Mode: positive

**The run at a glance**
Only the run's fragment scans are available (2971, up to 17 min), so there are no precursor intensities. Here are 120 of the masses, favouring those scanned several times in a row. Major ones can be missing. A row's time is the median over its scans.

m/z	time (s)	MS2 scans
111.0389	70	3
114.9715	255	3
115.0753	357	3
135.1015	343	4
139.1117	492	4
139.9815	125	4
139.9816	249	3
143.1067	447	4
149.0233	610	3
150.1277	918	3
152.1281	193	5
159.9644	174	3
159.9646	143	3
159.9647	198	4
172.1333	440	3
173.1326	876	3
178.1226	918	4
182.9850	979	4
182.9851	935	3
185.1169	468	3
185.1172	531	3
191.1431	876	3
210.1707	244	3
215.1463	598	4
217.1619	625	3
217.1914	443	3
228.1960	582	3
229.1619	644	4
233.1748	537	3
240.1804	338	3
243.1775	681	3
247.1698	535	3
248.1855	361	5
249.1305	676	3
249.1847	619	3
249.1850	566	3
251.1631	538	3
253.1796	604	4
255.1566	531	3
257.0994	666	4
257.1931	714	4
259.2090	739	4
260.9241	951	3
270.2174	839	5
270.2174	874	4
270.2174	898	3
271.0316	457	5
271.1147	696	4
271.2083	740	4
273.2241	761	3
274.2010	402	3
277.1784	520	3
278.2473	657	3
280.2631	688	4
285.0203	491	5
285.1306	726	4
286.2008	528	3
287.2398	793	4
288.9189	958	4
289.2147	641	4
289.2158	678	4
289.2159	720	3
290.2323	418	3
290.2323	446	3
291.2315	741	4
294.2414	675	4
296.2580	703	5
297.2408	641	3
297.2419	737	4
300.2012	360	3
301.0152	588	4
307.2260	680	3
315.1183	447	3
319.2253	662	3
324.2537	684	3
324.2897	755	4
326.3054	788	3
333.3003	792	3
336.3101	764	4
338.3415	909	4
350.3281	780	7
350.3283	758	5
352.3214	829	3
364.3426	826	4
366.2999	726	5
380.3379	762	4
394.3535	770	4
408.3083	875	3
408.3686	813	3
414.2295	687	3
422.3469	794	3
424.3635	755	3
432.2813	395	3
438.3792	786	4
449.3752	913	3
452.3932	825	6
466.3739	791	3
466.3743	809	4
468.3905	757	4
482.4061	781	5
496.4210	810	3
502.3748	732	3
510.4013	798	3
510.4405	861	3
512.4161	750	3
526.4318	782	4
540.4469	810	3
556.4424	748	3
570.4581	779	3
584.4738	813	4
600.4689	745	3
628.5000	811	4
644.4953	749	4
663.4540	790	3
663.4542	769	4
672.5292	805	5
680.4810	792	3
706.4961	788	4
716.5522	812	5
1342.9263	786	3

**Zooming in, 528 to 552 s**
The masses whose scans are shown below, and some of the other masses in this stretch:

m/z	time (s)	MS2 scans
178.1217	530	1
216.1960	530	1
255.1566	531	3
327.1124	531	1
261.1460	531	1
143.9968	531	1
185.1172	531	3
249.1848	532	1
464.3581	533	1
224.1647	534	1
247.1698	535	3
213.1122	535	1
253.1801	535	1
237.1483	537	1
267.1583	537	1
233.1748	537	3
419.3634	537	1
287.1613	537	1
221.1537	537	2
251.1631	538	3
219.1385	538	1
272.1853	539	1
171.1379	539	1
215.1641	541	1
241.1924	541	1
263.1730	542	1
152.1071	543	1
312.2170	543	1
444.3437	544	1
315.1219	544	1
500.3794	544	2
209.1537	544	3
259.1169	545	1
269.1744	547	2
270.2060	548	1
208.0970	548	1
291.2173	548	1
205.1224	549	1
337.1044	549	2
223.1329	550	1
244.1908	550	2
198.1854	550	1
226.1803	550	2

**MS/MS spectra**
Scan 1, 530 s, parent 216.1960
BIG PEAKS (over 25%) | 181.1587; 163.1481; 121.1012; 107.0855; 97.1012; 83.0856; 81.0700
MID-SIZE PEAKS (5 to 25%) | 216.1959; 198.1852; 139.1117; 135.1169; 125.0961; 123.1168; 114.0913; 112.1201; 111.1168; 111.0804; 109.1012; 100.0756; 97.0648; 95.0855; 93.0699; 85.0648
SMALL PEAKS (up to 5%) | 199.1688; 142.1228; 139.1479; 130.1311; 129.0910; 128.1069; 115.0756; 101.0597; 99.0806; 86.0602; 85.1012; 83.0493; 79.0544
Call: Assigned product ions: 181.1587 C12H21O+, 163.1481 C12H19+, 107.0855 C8H11+, 97.1012 C7H13+, 83.0856 C6H11+, 81.0700 C6H9+. Ion formula C12H26NO2+; adduct and structure open. Estimated probability 1.00.

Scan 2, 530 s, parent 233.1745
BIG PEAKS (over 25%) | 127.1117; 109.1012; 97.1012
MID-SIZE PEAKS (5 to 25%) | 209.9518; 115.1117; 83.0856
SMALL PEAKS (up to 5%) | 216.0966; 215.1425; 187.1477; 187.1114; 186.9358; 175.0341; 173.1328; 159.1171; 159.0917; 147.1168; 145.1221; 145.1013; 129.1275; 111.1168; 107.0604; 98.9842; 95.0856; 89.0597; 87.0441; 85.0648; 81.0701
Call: Assigned ions: 127.1117 C8H15O+, 115.1117 C7H15O+, 109.1012 C8H13+, 97.1012 C7H13+. C12H25O4+; most likely C12H24O4 as [M+H]+. No structure assigned. Estimated probability 0.86.

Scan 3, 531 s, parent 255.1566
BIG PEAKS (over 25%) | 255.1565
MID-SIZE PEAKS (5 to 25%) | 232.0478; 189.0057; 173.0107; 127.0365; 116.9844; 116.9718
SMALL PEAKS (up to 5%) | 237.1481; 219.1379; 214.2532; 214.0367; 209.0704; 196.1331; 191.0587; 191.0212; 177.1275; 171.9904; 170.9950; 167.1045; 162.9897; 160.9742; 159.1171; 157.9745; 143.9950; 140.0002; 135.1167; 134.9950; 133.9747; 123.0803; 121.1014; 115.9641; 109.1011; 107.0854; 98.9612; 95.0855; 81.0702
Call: Ion formula C12H24NaO4+; adduct and structure open. Another ion of the same compound would help confirm this.

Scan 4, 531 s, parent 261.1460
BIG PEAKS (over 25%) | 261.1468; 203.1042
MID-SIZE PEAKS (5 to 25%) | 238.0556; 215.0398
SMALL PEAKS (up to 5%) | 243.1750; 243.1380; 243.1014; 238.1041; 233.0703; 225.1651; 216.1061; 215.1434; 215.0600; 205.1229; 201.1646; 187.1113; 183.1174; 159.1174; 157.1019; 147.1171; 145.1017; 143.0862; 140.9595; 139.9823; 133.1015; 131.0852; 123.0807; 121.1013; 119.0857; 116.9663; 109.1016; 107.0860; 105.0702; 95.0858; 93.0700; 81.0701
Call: C14H22NaO3+; most likely C14H22O3 as [M+Na]+. No structure assigned. Estimated probability 0.75.

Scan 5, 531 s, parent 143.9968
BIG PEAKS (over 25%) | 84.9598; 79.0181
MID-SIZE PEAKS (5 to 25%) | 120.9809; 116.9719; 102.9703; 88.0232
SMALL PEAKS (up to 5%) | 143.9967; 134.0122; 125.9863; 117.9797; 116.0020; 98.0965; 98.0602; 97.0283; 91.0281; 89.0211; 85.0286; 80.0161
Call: Probably not a sample metabolite as such: calcium adduct ion, CaC3H6NO3+. Estimated probability 0.58.

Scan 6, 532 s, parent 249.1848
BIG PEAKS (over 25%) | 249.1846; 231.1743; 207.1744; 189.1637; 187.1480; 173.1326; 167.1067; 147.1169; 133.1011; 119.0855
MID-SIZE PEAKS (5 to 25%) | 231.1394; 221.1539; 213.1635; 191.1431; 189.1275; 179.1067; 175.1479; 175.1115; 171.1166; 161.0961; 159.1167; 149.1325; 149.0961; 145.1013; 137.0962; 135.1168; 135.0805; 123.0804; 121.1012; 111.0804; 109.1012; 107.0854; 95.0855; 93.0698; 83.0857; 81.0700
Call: Assigned product ions: 231.1743 C16H23O+, 189.1637 C14H21+, 173.1326 C13H17+, 119.0855 C9H11+. Ion formula C16H25O2+; adduct and structure open. Estimated probability 1.00.

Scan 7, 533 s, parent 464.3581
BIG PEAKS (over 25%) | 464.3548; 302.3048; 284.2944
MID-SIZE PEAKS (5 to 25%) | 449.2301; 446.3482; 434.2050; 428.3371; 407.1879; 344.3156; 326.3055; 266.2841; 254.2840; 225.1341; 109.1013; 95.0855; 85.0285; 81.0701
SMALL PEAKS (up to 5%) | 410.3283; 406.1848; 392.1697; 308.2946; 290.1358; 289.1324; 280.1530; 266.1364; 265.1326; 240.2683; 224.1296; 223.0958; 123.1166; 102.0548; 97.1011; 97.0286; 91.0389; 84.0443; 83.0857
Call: Peaks explained: 326.3055 C20H40NO2+, 302.3048 C18H40NO2+, 284.2944 C18H38NO+, 266.2841 C18H36N+, 254.2840 C17H36N+, 95.0855 C7H11+. Ion formula C24H50NO7+; adduct and structure open. Estimated probability 1.00.

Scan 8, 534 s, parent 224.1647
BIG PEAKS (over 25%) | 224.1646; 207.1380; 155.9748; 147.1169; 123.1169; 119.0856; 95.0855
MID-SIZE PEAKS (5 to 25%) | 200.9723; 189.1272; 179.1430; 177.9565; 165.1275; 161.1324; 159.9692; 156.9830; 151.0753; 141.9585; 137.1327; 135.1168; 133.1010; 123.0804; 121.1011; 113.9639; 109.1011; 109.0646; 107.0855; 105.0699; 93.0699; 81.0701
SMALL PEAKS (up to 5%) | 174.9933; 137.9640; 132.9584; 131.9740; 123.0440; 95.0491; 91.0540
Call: Fragment formulas: 207.1380 C13H19O2+, 147.1169 C11H15+, 123.1169 C9H15+, 119.0856 C9H11+. Ion formula probably C13H22NO2+. Estimated probability 0.79.

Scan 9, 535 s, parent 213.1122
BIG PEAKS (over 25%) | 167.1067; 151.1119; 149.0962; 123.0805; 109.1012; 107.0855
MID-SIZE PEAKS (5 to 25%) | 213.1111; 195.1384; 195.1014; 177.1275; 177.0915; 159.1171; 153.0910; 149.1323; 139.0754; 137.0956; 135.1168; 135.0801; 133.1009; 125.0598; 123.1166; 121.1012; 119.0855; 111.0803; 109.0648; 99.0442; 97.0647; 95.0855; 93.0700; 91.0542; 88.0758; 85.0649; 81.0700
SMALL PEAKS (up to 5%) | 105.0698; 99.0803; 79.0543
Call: Ion formula C11H17O4+; adduct and structure open. Estimated probability 1.00.

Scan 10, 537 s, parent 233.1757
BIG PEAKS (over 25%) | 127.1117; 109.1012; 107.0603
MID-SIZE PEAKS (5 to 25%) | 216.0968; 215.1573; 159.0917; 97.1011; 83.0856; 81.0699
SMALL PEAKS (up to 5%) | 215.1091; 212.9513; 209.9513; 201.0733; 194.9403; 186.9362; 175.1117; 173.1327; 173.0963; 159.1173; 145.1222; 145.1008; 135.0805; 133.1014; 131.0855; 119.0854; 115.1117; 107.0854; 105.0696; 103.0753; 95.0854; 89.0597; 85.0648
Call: Peaks explained: 127.1117 C8H15O+, 109.1012 C8H13+. C12H25O4+; most likely C12H24O4 as [M+H]+. No structure assigned. Estimated probability 0.86.

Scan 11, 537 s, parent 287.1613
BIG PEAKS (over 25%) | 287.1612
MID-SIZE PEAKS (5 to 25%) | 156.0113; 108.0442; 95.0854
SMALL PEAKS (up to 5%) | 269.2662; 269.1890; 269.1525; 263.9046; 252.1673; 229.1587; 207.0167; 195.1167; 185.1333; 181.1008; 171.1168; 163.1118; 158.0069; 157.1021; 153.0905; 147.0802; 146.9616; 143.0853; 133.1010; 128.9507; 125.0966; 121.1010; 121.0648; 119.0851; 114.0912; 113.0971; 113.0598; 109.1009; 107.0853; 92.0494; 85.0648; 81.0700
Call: Ion formula probably C16H24NaO3+.

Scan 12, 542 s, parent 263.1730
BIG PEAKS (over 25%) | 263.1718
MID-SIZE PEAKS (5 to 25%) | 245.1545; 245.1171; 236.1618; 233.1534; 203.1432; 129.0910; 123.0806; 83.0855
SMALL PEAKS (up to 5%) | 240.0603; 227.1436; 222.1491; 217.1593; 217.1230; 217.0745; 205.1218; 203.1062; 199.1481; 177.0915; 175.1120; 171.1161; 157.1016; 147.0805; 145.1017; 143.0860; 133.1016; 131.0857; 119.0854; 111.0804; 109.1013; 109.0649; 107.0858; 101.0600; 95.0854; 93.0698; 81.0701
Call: Mass differences fit HCN to 236.1618. Fragments with one fitting formula: 109.1013 C8H13+, 107.0858 C8H11+, 101.0600 C5H9O2+, 93.0698 C7H9+, 83.0855 C6H11+. No formula scored well. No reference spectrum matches.

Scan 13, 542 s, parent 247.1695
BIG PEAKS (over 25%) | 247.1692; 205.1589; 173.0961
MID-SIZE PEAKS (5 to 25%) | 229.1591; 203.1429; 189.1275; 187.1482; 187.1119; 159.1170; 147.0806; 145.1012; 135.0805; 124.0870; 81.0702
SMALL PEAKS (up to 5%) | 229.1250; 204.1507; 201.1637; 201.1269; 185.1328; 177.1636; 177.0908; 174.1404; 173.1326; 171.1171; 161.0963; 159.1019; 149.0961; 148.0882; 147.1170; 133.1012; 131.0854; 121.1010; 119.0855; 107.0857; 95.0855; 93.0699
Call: Assigned product ions: 229.1591 C16H21O+, 205.1589 C14H21O+, 189.1275 C13H17O+, 173.0961 C12H13O+. Ion formula C16H23O2+; adduct and structure open. Estimated probability 1.00.

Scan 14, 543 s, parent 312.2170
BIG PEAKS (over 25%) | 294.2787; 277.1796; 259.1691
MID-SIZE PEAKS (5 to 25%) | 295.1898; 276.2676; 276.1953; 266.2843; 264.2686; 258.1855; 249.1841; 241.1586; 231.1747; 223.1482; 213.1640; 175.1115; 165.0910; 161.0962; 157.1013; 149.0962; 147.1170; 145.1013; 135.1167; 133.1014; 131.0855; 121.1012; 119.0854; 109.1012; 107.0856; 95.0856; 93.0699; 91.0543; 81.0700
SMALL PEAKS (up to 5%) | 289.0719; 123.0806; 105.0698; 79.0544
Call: Mass differences fit NH3 to 295.1898, H2O + NH3 to 277.1796. Peaks explained: 277.1796 C17H25O3+, 259.1691 C17H23O2+. Ion formula C17H30NO4+; adduct and structure open. Estimated probability 0.99.

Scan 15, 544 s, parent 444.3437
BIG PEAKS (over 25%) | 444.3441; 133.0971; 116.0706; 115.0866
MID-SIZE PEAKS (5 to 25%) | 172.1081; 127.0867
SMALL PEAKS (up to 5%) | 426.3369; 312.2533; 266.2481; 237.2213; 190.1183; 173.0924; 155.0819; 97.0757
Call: Assigned product ions: 133.0971 C5H13N2O2+, 116.0706 C5H10NO2+, 115.0866 C5H11N2O+. C23H46N3O5+; most likely C23H45N3O5 as [M+H]+. No structure assigned. Estimated probability 0.96.
Candidates for C23H45N3O5 [M+H]+, with the chance of each: CCCCCCCCCCCCCC(O)CC(=O)NCC(=O)NC(CCCN)C(=O)O (in silico) (0.21) | not listed (0.79)

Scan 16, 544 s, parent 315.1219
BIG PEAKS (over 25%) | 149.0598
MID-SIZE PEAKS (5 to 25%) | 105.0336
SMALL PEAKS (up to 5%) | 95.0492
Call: Assigned product ions: 149.0598 C9H9O2+, 105.0336 C7H5O+. Likely Diethylene glycol dibenzoate, O=C(OCCOCCOC(=O)c1ccccc1)c1ccccc1 (C18H18O5, [M+H]+). Estimated probability 0.81.
Candidates for C18H18O5 [M+H]+, with the chance of each: Diethylene glycol dibenzoate, O=C(OCCOCCOC(=O)c1ccccc1)c1ccccc1 (0.81) | not listed (0.19)

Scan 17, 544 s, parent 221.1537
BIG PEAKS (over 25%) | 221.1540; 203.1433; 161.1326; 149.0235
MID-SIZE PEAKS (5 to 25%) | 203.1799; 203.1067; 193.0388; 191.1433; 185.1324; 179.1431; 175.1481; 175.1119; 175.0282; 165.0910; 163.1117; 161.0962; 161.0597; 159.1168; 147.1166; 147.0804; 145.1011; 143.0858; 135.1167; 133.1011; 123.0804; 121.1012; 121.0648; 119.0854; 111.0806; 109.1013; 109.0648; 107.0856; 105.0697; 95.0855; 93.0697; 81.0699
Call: Mass differences fit H2O to 203.1433, CH2O to 191.1433, C2H2O to 179.1431, C2H4O2 to 161.1326. Fragments: 203.1433 C14H19O+, 179.1431 C12H19O+, 163.1117 C11H15O+, 161.1326 C12H17+, 119.0854 C9H11+, 111.0806 C7H11O+. Ion formula C14H21O2+; adduct and structure open. Estimated probability 1.00.

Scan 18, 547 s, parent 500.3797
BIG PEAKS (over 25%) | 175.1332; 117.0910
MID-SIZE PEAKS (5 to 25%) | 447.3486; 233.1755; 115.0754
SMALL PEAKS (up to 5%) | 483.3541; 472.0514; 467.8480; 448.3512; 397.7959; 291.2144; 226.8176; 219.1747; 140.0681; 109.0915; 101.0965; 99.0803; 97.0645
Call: Fragments: 175.1332 C9H19O3+, 117.0910 C6H13O2+. Likely PPG (8), CC(O)COC(C)COC(C)COC(C)COC(C)COC(C)COC(C)COC(C)CO (C24H50O9, [M+NH4]+). Estimated probability 0.77. Likely class: Organooxygen compounds.
Candidates for C24H50O9 [M+NH4]+, with the chance of each: PPG (8), CC(O)COC(C)COC(C)COC(C)COC(C)COC(C)COC(C)COC(C)CO (0.77) | OCCCOCCCOCCCOCCCOCCCOCCCOCCCOCCCO (0.05) | CC(O)COC(C)COC(C)COC(C)COCC(C)OCC(C)OCC(C)OCC(C)O (0.04) | not listed (0.14)

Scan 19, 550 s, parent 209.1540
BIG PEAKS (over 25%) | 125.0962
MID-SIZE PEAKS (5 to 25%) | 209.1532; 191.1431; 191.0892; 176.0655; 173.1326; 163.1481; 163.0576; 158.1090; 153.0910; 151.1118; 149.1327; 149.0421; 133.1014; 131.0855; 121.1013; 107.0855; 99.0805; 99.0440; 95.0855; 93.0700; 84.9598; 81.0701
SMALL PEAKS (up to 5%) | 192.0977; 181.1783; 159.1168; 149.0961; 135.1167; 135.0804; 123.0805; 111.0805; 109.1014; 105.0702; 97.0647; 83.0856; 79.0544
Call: Mass differences fit H2O to 191.1431, 2 H2O to 173.1326, CH2O2 to 163.1481. Assigned ions: 125.0962 C8H13O+, 107.0855 C8H11+, 95.0855 C7H11+, 81.0701 C6H9+. C13H21O2+; most likely C13H20O2 as [M+H]+. No structure assigned. Estimated probability 0.77.

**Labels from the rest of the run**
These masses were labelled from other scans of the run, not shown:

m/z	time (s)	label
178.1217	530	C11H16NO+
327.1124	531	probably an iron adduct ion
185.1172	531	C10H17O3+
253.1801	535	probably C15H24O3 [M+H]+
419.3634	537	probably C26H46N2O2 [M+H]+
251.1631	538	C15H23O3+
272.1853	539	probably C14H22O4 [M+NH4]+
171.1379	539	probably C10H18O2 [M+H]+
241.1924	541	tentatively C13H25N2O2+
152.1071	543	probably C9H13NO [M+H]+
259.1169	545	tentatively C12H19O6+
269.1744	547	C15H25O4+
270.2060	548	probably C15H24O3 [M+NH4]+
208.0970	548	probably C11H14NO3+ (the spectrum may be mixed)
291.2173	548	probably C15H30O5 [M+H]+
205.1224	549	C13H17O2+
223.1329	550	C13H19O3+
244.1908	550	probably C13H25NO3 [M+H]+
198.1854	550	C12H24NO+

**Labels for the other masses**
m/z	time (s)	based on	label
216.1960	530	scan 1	C12H26NO2+
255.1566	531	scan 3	probably C12H24NaO4+
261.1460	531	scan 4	probably C14H22O3 [M+Na]+
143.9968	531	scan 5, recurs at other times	probably a calcium adduct ion (perhaps background, or a peak's tail)
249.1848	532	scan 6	C16H25O2+
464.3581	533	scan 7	C24H50NO7+
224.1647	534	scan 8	tentatively C13H22NO2+
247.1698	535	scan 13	C16H23O2+
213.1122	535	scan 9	C11H17O4+
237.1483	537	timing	probably [M+H-H2O]+ of the molecule that gives 272.1853 (C14H22O4)
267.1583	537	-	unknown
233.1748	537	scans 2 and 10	probably C12H24O4 [M+H]+
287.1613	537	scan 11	tentatively C16H24NaO3+
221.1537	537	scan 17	C14H21O2+
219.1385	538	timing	probably [M+H-2H2O]+ of the molecule that gives 272.1853 (C14H22O4)
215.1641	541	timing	probably [M+H-H2O]+ of the molecule that gives 233.1748 (C12H24O4)
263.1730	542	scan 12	unknown
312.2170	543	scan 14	C17H30NO4+
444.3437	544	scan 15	probably C23H45N3O5 [M+H]+
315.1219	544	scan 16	likely Diethylene glycol dibenzoate, C18H18O5 [M+H]+, usually a lab contaminant
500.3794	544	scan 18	likely PPG (8), C24H50O9 [M+NH4]+, usually a lab contaminant
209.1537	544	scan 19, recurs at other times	probably C13H20O2 [M+H]+ (perhaps background, or a peak's tail)
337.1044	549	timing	probably [M+Na]+ of the molecule that gives 315.1219 (likely Diethylene glycol dibenzoate), usually a lab contaminant
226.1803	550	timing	probably [M+H-H2O]+ of the molecule that gives 244.1908 (C13H25NO3)

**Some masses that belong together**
- At 537 s, 2 masses probably come from one molecule, C12H24O4: 233.1748 [M+H]+ and 215.1641 [M+H-H2O]+.
- At 539 s, 3 masses probably come from one molecule, C14H22O4: 272.1853 [M+NH4]+, 237.1483 [M+H-H2O]+ and 219.1385 [M+H-2H2O]+.
- At 544 s, 2 masses probably come from one molecule, likely Diethylene glycol dibenzoate (C18H18O5), usually a lab contaminant: 315.1219 [M+H]+ and 337.1044 [M+Na]+.
- At 550 s, 2 masses probably come from one molecule, C13H25NO3: 244.1908 [M+H]+ and 226.1803 [M+H-H2O]+.